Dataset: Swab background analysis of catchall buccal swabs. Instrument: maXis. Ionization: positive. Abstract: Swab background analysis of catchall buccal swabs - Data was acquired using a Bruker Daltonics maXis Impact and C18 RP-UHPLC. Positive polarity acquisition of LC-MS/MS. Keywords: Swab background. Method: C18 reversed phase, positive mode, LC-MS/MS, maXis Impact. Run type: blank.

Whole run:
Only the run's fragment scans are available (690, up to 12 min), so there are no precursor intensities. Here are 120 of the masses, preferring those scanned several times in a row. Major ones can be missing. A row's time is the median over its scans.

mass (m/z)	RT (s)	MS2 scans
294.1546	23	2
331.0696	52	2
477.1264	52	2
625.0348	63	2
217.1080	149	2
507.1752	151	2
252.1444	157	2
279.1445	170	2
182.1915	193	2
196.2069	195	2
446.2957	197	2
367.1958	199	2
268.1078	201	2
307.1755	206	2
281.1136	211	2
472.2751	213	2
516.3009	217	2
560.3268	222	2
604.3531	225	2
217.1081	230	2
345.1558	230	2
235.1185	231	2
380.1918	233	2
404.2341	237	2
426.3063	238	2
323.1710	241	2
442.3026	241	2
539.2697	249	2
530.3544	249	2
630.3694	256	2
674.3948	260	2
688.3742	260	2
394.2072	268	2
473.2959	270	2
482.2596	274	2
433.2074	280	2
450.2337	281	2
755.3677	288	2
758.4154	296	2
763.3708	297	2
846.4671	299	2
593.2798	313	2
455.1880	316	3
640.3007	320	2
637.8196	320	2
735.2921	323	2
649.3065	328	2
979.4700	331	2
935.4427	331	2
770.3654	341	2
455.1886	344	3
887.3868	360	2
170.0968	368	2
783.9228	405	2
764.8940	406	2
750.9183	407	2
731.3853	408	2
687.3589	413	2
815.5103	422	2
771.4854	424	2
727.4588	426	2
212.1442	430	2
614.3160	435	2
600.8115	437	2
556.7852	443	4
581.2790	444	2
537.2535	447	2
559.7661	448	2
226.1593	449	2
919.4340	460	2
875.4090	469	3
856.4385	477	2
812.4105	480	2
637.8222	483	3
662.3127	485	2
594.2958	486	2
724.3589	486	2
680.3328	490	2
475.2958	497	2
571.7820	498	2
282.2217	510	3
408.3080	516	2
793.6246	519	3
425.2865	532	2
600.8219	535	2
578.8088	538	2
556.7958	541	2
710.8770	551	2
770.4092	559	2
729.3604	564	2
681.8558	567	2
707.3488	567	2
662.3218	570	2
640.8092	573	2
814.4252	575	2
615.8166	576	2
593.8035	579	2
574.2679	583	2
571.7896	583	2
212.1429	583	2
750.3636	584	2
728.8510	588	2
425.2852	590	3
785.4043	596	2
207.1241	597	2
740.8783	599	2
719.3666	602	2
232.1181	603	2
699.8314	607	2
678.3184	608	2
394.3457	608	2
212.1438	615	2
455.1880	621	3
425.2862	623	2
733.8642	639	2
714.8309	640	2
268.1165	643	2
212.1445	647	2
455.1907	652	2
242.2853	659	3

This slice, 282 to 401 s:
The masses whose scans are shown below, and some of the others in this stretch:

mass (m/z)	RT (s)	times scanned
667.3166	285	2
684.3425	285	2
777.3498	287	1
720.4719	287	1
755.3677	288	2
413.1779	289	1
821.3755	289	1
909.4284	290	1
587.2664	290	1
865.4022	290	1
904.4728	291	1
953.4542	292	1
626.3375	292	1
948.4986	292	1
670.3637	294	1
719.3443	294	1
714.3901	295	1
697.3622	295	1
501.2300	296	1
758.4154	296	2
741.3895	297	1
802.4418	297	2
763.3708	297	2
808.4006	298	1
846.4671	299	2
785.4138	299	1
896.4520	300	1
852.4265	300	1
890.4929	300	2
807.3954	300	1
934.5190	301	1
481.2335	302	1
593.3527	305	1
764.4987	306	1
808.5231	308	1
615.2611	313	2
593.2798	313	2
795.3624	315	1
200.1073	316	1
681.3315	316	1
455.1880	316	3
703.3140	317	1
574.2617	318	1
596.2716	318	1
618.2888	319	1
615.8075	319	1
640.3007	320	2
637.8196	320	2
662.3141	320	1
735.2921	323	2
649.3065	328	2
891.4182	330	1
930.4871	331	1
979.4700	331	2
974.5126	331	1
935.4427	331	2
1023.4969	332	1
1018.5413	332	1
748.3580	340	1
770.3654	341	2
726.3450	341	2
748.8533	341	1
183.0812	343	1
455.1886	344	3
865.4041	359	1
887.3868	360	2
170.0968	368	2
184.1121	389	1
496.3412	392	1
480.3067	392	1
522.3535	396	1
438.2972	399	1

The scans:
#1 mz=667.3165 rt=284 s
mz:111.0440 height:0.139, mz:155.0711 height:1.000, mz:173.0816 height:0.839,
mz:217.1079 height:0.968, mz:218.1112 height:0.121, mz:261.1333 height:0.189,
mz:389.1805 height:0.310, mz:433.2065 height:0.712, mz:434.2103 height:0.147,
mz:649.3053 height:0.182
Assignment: Assigned ions: 433.2065 C20H33O10+, 217.1079 C10H17O5+, 173.0816 C8H13O4+, 155.0711 C8H11O3+. Likely formula C30H50O16 ([M+H]+, ion C30H51O16+). (p = 0.97) Likely class: Carboxylic acids and derivatives.

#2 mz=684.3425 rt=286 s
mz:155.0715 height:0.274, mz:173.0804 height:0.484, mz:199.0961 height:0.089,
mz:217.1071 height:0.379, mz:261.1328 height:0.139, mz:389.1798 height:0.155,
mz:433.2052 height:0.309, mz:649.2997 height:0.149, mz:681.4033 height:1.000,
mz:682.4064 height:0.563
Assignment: Appears at about the same time as scan 1, and the two masses fit one molecule, C30H50O16, as [M+H]+ there and [M+NH4]+ here. The ion is then C30H54NO16+.

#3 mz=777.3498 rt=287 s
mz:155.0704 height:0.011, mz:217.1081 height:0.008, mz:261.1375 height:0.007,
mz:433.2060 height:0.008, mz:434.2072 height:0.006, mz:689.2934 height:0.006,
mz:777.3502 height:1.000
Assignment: The ion is C34H58NaO18+. This ion alone may not settle the call. (p = 0.93)

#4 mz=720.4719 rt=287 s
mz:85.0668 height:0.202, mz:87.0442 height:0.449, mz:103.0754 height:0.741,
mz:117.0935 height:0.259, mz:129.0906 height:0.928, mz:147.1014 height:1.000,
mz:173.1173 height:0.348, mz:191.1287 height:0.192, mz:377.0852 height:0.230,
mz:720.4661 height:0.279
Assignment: Low-mass fragments fit 87.0442 C4H7O2+, 85.0668 C5H9O+.

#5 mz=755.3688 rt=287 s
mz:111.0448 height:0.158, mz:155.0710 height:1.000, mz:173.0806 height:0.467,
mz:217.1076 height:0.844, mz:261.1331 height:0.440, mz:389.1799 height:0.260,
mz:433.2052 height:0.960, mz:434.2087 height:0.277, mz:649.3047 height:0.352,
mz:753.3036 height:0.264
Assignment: Assigned ions: 649.3047 C30H49O15+, 433.2052 C20H33O10+, 261.1331 C12H21O6+, 217.1076 C10H17O5+, 173.0806 C8H13O4+, 155.0710 C8H11O3+. Likely formula C34H58O18 ([M+H]+, ion C34H59O18+). (p = 0.71)

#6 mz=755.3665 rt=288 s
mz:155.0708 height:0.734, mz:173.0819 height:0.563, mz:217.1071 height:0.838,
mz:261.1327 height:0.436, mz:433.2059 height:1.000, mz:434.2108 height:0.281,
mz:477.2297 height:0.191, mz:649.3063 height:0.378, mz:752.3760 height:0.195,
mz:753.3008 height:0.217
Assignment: Fragment formulas: 649.3063 C30H49O15+, 433.2059 C20H33O10+, 261.1327 C12H21O6+, 217.1071 C10H17O5+, 173.0819 C8H13O4+, 155.0708 C8H11O3+. The ion is C34H59O18+. (p = 0.95)

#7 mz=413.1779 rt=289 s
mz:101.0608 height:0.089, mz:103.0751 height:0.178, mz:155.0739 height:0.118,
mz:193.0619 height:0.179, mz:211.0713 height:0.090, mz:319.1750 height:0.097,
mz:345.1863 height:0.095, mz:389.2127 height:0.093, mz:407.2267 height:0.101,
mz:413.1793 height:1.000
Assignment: The ion is C18H30NaO9+. This ion alone may not settle the call.

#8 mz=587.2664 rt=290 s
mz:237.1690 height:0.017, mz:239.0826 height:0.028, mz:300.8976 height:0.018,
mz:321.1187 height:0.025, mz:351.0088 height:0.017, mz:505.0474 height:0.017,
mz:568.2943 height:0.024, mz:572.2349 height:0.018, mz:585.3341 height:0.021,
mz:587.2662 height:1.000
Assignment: The ion is C26H44NaO13+. This ion alone may not settle the call.

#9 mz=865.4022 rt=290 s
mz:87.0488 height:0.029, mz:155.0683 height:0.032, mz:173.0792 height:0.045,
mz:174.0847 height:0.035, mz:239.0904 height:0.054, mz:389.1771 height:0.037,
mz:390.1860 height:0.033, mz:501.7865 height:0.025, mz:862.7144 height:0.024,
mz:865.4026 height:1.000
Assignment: Ion formula probably C40H65O20+. This ion alone may not settle the call.

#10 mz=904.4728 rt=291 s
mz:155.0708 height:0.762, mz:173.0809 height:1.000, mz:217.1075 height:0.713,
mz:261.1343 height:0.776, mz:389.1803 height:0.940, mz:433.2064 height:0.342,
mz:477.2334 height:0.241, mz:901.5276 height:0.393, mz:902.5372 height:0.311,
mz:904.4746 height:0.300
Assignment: No confident match or formula.

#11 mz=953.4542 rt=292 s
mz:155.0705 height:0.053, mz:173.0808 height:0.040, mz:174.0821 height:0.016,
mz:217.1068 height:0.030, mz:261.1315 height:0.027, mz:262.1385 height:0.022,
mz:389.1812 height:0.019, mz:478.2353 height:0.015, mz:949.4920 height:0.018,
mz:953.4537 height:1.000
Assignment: Likely formula C22H36O11 ([2M+H]+, ion C44H73O22+). (p = 0.87) Likely class: Carboxylic acids and derivatives. This ion alone may not settle the call.

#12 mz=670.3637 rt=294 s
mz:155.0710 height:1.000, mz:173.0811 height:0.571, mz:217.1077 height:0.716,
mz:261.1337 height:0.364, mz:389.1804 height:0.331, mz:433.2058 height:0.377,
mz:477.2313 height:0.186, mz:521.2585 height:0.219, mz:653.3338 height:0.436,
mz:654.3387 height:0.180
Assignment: Peaks explained: 653.3338 C30H53O15+, 217.1077 C10H17O5+, 173.0811 C8H13O4+, 155.0710 C8H11O3+. Likely formula C30H52O15 ([M+NH4]+, ion C30H56NO15+). (p = 0.92) Likely class: Carboxylic acids and derivatives.

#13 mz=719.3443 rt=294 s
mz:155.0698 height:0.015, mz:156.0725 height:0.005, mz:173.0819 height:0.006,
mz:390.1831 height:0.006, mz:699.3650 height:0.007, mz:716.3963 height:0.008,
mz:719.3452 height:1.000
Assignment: Likely formula C32H56O16 ([M+Na]+, ion C32H56NaO16+). This ion alone may not settle the call. (p = 0.84)

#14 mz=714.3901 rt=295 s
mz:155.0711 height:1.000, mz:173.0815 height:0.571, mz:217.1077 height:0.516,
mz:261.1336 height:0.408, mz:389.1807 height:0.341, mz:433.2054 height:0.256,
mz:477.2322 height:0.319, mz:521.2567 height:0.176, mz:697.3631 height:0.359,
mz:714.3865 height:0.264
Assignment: Elutes with scan 13, and the two masses fit one molecule, C32H56O16, as [M+Na]+ there and [M+NH4]+ here. So this ion is probably C32H60NO16+.

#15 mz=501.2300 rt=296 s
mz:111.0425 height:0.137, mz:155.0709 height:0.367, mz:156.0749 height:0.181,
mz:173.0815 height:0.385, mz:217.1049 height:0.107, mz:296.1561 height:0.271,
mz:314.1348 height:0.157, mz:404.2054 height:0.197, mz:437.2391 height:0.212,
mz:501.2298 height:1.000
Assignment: Ion formula probably C22H38NaO11+. This ion alone may not settle the call. (p = 0.70)

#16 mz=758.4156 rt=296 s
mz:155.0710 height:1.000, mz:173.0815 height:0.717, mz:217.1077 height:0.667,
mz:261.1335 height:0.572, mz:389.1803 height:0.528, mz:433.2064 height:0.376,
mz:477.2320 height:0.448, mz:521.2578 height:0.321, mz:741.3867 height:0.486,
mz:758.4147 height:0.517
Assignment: Mass differences fit NH3 to 741.3867. Peaks explained: 217.1077 C10H17O5+, 173.0815 C8H13O4+, 155.0710 C8H11O3+. Ion formula probably C34H64NO17+. (p = 0.60)

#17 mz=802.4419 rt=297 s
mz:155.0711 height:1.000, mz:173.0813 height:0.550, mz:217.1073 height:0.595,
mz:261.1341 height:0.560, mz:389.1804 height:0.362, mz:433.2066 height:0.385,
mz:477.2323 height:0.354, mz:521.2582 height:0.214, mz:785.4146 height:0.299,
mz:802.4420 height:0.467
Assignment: Mass differences fit NH3 to 785.4146. Peaks explained: 217.1073 C10H17O5+, 155.0711 C8H11O3+. Likely formula C36H64O18 ([M+NH4]+, ion C36H68NO18+). (p = 0.79)

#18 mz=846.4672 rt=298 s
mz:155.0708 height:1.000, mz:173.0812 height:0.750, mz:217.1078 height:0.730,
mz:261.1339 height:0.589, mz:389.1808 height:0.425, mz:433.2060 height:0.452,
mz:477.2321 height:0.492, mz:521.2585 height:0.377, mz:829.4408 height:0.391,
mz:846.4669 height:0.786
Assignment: Mass differences fit NH3 to 829.4408. Ion formula probably C38H72NO19+. (p = 0.53)

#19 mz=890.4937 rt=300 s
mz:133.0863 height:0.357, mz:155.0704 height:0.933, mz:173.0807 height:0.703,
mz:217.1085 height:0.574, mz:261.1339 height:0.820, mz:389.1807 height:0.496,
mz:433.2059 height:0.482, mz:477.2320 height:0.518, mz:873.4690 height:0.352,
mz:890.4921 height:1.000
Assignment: Mass differences fit NH3 to 873.4690. Ion formula probably C40H76NO20+. A better scan would help confirm this. (p = 0.83)

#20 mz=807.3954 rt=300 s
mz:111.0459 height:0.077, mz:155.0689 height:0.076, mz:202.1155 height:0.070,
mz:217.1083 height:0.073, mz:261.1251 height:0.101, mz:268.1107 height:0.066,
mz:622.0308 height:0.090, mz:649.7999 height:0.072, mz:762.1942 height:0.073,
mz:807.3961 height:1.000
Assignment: Appears at about the same time as scan 17, and together they fit one molecule, C36H64O18, as [M+NH4]+ there and [M+Na]+ here. So this ion is probably C36H64NaO18+.

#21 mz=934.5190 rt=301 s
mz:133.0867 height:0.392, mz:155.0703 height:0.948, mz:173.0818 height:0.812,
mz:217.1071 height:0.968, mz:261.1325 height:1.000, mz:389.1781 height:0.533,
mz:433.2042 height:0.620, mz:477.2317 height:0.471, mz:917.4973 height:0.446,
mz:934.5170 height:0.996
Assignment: Mass differences fit NH3 to 917.4973.

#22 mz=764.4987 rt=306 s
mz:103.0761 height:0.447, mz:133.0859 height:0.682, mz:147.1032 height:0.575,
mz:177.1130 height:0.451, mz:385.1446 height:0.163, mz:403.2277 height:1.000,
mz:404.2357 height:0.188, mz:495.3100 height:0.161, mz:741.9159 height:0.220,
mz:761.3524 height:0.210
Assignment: Unknown.

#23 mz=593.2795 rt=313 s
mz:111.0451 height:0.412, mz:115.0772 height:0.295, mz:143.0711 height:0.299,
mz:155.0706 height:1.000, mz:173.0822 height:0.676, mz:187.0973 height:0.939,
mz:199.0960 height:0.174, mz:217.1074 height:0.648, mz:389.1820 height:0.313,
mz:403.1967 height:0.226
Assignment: Candidate ion formulas, none certain: C27H45O14+ 0.51. If right, neutral C27H44O14, [M+H]+. Under C27H45O14+: peaks explained: 187.0973 C9H15O4+, 173.0822 C8H13O4+, 155.0706 C8H11O3+.

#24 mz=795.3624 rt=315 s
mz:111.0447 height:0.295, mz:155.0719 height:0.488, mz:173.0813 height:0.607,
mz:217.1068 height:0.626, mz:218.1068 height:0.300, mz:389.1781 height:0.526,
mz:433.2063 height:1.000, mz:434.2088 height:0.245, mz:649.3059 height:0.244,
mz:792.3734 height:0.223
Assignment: Mass differences fit C6H10O4 to 649.3059.

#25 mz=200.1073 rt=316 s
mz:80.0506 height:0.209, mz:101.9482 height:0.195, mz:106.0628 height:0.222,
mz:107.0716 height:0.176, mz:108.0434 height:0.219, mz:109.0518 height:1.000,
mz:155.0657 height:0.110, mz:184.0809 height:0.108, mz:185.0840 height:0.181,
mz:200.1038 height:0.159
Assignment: Assigned product ions: 108.0434 C6H6NO+, 80.0506 C5H6N+. Likely formula C13H13NO ([M+H]+, ion C13H14NO+). (p = 0.89).
Chance of each structure for C13H13NO [M+H]+:
31% p-(p-Toluidino)phenol, Cc1ccc(Nc2ccc(O)cc2)cc1
69% none of these

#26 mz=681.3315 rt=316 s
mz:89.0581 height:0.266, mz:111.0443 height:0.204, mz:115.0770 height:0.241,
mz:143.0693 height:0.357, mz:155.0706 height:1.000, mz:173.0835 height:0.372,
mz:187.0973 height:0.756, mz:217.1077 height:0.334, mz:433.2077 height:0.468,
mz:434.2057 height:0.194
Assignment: Likely formula C31H52O16 ([M+H]+, ion C31H53O16+). (p = 0.84) Likely class: Carboxylic acids and derivatives. A better scan would help confirm this.

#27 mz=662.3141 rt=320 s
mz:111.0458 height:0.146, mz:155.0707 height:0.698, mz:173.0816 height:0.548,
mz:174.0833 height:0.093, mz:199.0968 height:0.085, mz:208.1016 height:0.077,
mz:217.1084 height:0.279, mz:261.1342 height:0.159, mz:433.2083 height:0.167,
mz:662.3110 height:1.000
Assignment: Low-mass fragments fit 111.0458 C6H7O2+.

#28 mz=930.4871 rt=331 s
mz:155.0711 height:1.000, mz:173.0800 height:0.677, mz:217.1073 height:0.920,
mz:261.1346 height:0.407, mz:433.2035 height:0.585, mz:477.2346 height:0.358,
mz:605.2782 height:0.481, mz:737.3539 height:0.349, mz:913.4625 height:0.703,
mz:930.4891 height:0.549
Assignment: Mass differences fit NH3 to 913.4625. Ion formula probably C42H76NO21+. (p = 0.58)

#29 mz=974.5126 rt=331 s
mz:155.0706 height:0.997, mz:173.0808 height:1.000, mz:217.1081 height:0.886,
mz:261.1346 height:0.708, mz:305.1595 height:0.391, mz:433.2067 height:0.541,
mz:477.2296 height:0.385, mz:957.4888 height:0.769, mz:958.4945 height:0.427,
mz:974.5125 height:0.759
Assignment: Mass differences fit NH3 to 957.4888.

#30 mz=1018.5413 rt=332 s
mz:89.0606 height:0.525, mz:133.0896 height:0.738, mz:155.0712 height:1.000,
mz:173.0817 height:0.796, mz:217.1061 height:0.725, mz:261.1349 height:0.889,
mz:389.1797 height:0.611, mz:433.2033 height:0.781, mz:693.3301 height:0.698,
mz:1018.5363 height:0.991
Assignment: Low-mass fragments fit 89.0606 C4H9O2+.

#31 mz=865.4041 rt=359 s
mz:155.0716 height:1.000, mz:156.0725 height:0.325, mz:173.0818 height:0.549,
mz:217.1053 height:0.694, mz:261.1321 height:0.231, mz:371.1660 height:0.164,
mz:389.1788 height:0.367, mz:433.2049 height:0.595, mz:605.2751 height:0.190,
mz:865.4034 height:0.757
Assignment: Ion formula probably C40H65O20+. A better scan would help confirm this. (p = 0.79)

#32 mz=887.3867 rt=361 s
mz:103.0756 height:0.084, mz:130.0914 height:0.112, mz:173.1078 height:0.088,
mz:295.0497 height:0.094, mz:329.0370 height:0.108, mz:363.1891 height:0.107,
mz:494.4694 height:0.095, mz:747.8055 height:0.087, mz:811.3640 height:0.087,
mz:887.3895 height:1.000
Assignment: Ion formula probably C40H64NaO20+. This ion alone may not settle the call.

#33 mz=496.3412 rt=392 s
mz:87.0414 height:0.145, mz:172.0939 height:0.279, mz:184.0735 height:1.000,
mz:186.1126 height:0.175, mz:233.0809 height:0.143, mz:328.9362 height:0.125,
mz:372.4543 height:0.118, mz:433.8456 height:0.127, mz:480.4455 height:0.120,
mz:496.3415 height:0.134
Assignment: Assigned product ions: 186.1126 C9H16NO3+, 184.0735 C5H15NO4P+. Ion formula probably C24H51NO7P+.

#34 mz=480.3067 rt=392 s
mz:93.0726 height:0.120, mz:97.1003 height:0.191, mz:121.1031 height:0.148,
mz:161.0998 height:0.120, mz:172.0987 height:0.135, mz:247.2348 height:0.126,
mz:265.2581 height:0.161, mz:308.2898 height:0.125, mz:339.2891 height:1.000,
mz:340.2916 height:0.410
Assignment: Peaks explained: 339.2891 C21H39O3+, 172.0987 C8H14NO3+, 121.1031 C9H13+, 97.1003 C7H13+. [M+H]+ of LPE 18:1, C23H46NO7P (rule-based lipid annotation).

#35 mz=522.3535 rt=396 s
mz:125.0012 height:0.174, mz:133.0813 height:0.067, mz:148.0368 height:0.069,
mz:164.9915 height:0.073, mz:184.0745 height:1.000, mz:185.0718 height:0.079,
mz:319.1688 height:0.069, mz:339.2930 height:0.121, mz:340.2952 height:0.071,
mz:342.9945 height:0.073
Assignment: Assigned product ions: 319.1688 C15H28O5P+, 125.0012 C2H6O4P+. The ion is C26H53NO7P+. (p = 0.93) Likely class: Glycerophospholipids.

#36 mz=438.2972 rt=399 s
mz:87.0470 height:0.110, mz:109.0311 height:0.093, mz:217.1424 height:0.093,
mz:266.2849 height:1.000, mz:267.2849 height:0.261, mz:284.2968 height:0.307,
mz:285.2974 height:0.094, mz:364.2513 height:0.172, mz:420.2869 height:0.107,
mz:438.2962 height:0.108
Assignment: Mass differences fit H2O to 420.2869. Peaks explained: 420.2869 C21H43NO5P+, 284.2968 C18H38NO+, 266.2849 C18H36N+. Tentatively the lipid LPE O-16:1 (C21H44NO6P, [M+H]+). (p = 0.57)

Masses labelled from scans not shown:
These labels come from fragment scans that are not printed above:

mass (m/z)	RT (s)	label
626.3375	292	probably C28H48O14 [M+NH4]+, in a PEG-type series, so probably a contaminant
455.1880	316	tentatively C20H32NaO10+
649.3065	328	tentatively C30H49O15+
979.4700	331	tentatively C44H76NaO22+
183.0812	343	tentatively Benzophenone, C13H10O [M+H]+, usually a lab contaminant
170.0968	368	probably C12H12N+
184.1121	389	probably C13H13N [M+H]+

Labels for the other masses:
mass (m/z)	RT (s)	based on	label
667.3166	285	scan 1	probably C30H50O16 [M+H]+
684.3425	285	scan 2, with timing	probably [M+NH4]+ of the molecule that gives 667.3166 (C30H50O16)
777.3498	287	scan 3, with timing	probably [M+Na]+ of the molecule that gives 755.3677 (C34H58O18)
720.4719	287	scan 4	no label
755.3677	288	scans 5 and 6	probably C34H58O18 [M+H]+
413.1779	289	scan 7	probably C18H30NaO9+
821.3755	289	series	probably a PEG-type polymer or detergent, in a series 44.026 Da apart in neutral mass
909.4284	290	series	probably a PEG-type polymer or detergent, in a series 44.026 Da apart in neutral mass
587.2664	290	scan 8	probably C26H44NaO13+
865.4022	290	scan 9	tentatively C40H65O20+, in a PEG-type series, so probably a contaminant
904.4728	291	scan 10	no label
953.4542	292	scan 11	probably C22H36O11 [2M+H]+, in a PEG-type series, so probably a contaminant
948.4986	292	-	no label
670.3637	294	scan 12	probably C30H52O15 [M+NH4]+, in a PEG-type series, so probably a contaminant
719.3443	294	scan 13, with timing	probably [M+Na]+ of the molecule that gives 714.3901 (C32H56O16), in a PEG-type series, so probably a contaminant
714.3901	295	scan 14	probably C32H56O16 [M+NH4]+, in a PEG-type series, so probably a contaminant
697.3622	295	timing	probably [M+H]+ of the molecule that gives 714.3901 (C32H56O16), in a PEG-type series, so probably a contaminant
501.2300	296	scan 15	tentatively C22H38NaO11+
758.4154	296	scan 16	tentatively C34H64NO17+, in a PEG-type series, so probably a contaminant
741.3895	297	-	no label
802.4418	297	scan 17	probably C36H64O18 [M+NH4]+, in a PEG-type series, so probably a contaminant
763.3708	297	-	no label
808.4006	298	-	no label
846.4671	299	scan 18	tentatively C38H72NO19+, in a PEG-type series, so probably a contaminant
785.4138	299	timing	probably [M+H]+ of the molecule that gives 802.4418 (C36H64O18), in a PEG-type series, so probably a contaminant
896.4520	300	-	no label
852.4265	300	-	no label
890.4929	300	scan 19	tentatively C40H76NO20+, in a PEG-type series, so probably a contaminant
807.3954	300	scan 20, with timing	probably [M+Na]+ of the molecule that gives 802.4418 (C36H64O18), in a PEG-type series, so probably a contaminant
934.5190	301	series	probably a PEG-type polymer or detergent, in a series 44.026 Da apart in neutral mass
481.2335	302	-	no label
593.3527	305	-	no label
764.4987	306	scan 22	no label
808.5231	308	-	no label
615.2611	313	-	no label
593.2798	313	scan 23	no label
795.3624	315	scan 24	no label
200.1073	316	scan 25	probably C13H13NO [M+H]+
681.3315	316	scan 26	probably C31H52O16 [M+H]+
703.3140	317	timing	probably [M+Na]+ of the molecule that gives 681.3315 (C31H52O16)
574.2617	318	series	probably a PEG-type polymer or detergent, in a series 44.026 Da apart in neutral mass
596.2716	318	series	probably a PEG-type polymer or detergent, in a series 44.026 Da apart in neutral mass
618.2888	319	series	probably a PEG-type polymer or detergent, in a series 44.026 Da apart in neutral mass
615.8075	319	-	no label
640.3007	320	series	probably a PEG-type polymer or detergent, in a series 44.026 Da apart in neutral mass
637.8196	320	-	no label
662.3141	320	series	probably a PEG-type polymer or detergent, in a series 44.026 Da apart in neutral mass
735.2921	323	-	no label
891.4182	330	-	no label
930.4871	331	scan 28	tentatively C42H76NO21+
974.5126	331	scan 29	no label
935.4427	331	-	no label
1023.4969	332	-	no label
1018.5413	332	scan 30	no label
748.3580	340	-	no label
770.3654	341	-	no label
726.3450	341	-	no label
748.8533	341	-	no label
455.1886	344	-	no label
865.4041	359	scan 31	tentatively C40H65O20+
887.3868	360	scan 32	tentatively C40H64NaO20+
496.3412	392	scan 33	tentatively C24H51NO7P+
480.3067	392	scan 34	LPE 18:1, C23H46NO7P [M+H]+
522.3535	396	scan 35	C26H53NO7P+
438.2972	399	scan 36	tentatively LPE O-16:1, C21H44NO6P [M+H]+

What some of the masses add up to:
- At 285 s, 2 masses probably come from one molecule, C30H50O16: 667.3166 [M+H]+ and 684.3425 [M+NH4]+.
- At 288 s, 2 masses probably come from one molecule, C34H58O18: 755.3677 [M+H]+ and 777.3498 [M+Na]+.
- At 295 s, 3 masses probably come from one molecule, C32H56O16, in a PEG-type series, so probably a contaminant: 714.3901 [M+NH4]+, 697.3622 [M+H]+ and 719.3443 [M+Na]+.
- At 297 s, 3 masses probably come from one molecule, C36H64O18, in a PEG-type series, so probably a contaminant: 802.4418 [M+NH4]+, 785.4138 [M+H]+ and 807.3954 [M+Na]+.
- At 316 s, 2 masses probably come from one molecule, C31H52O16: 681.3315 [M+H]+ and 703.3140 [M+Na]+.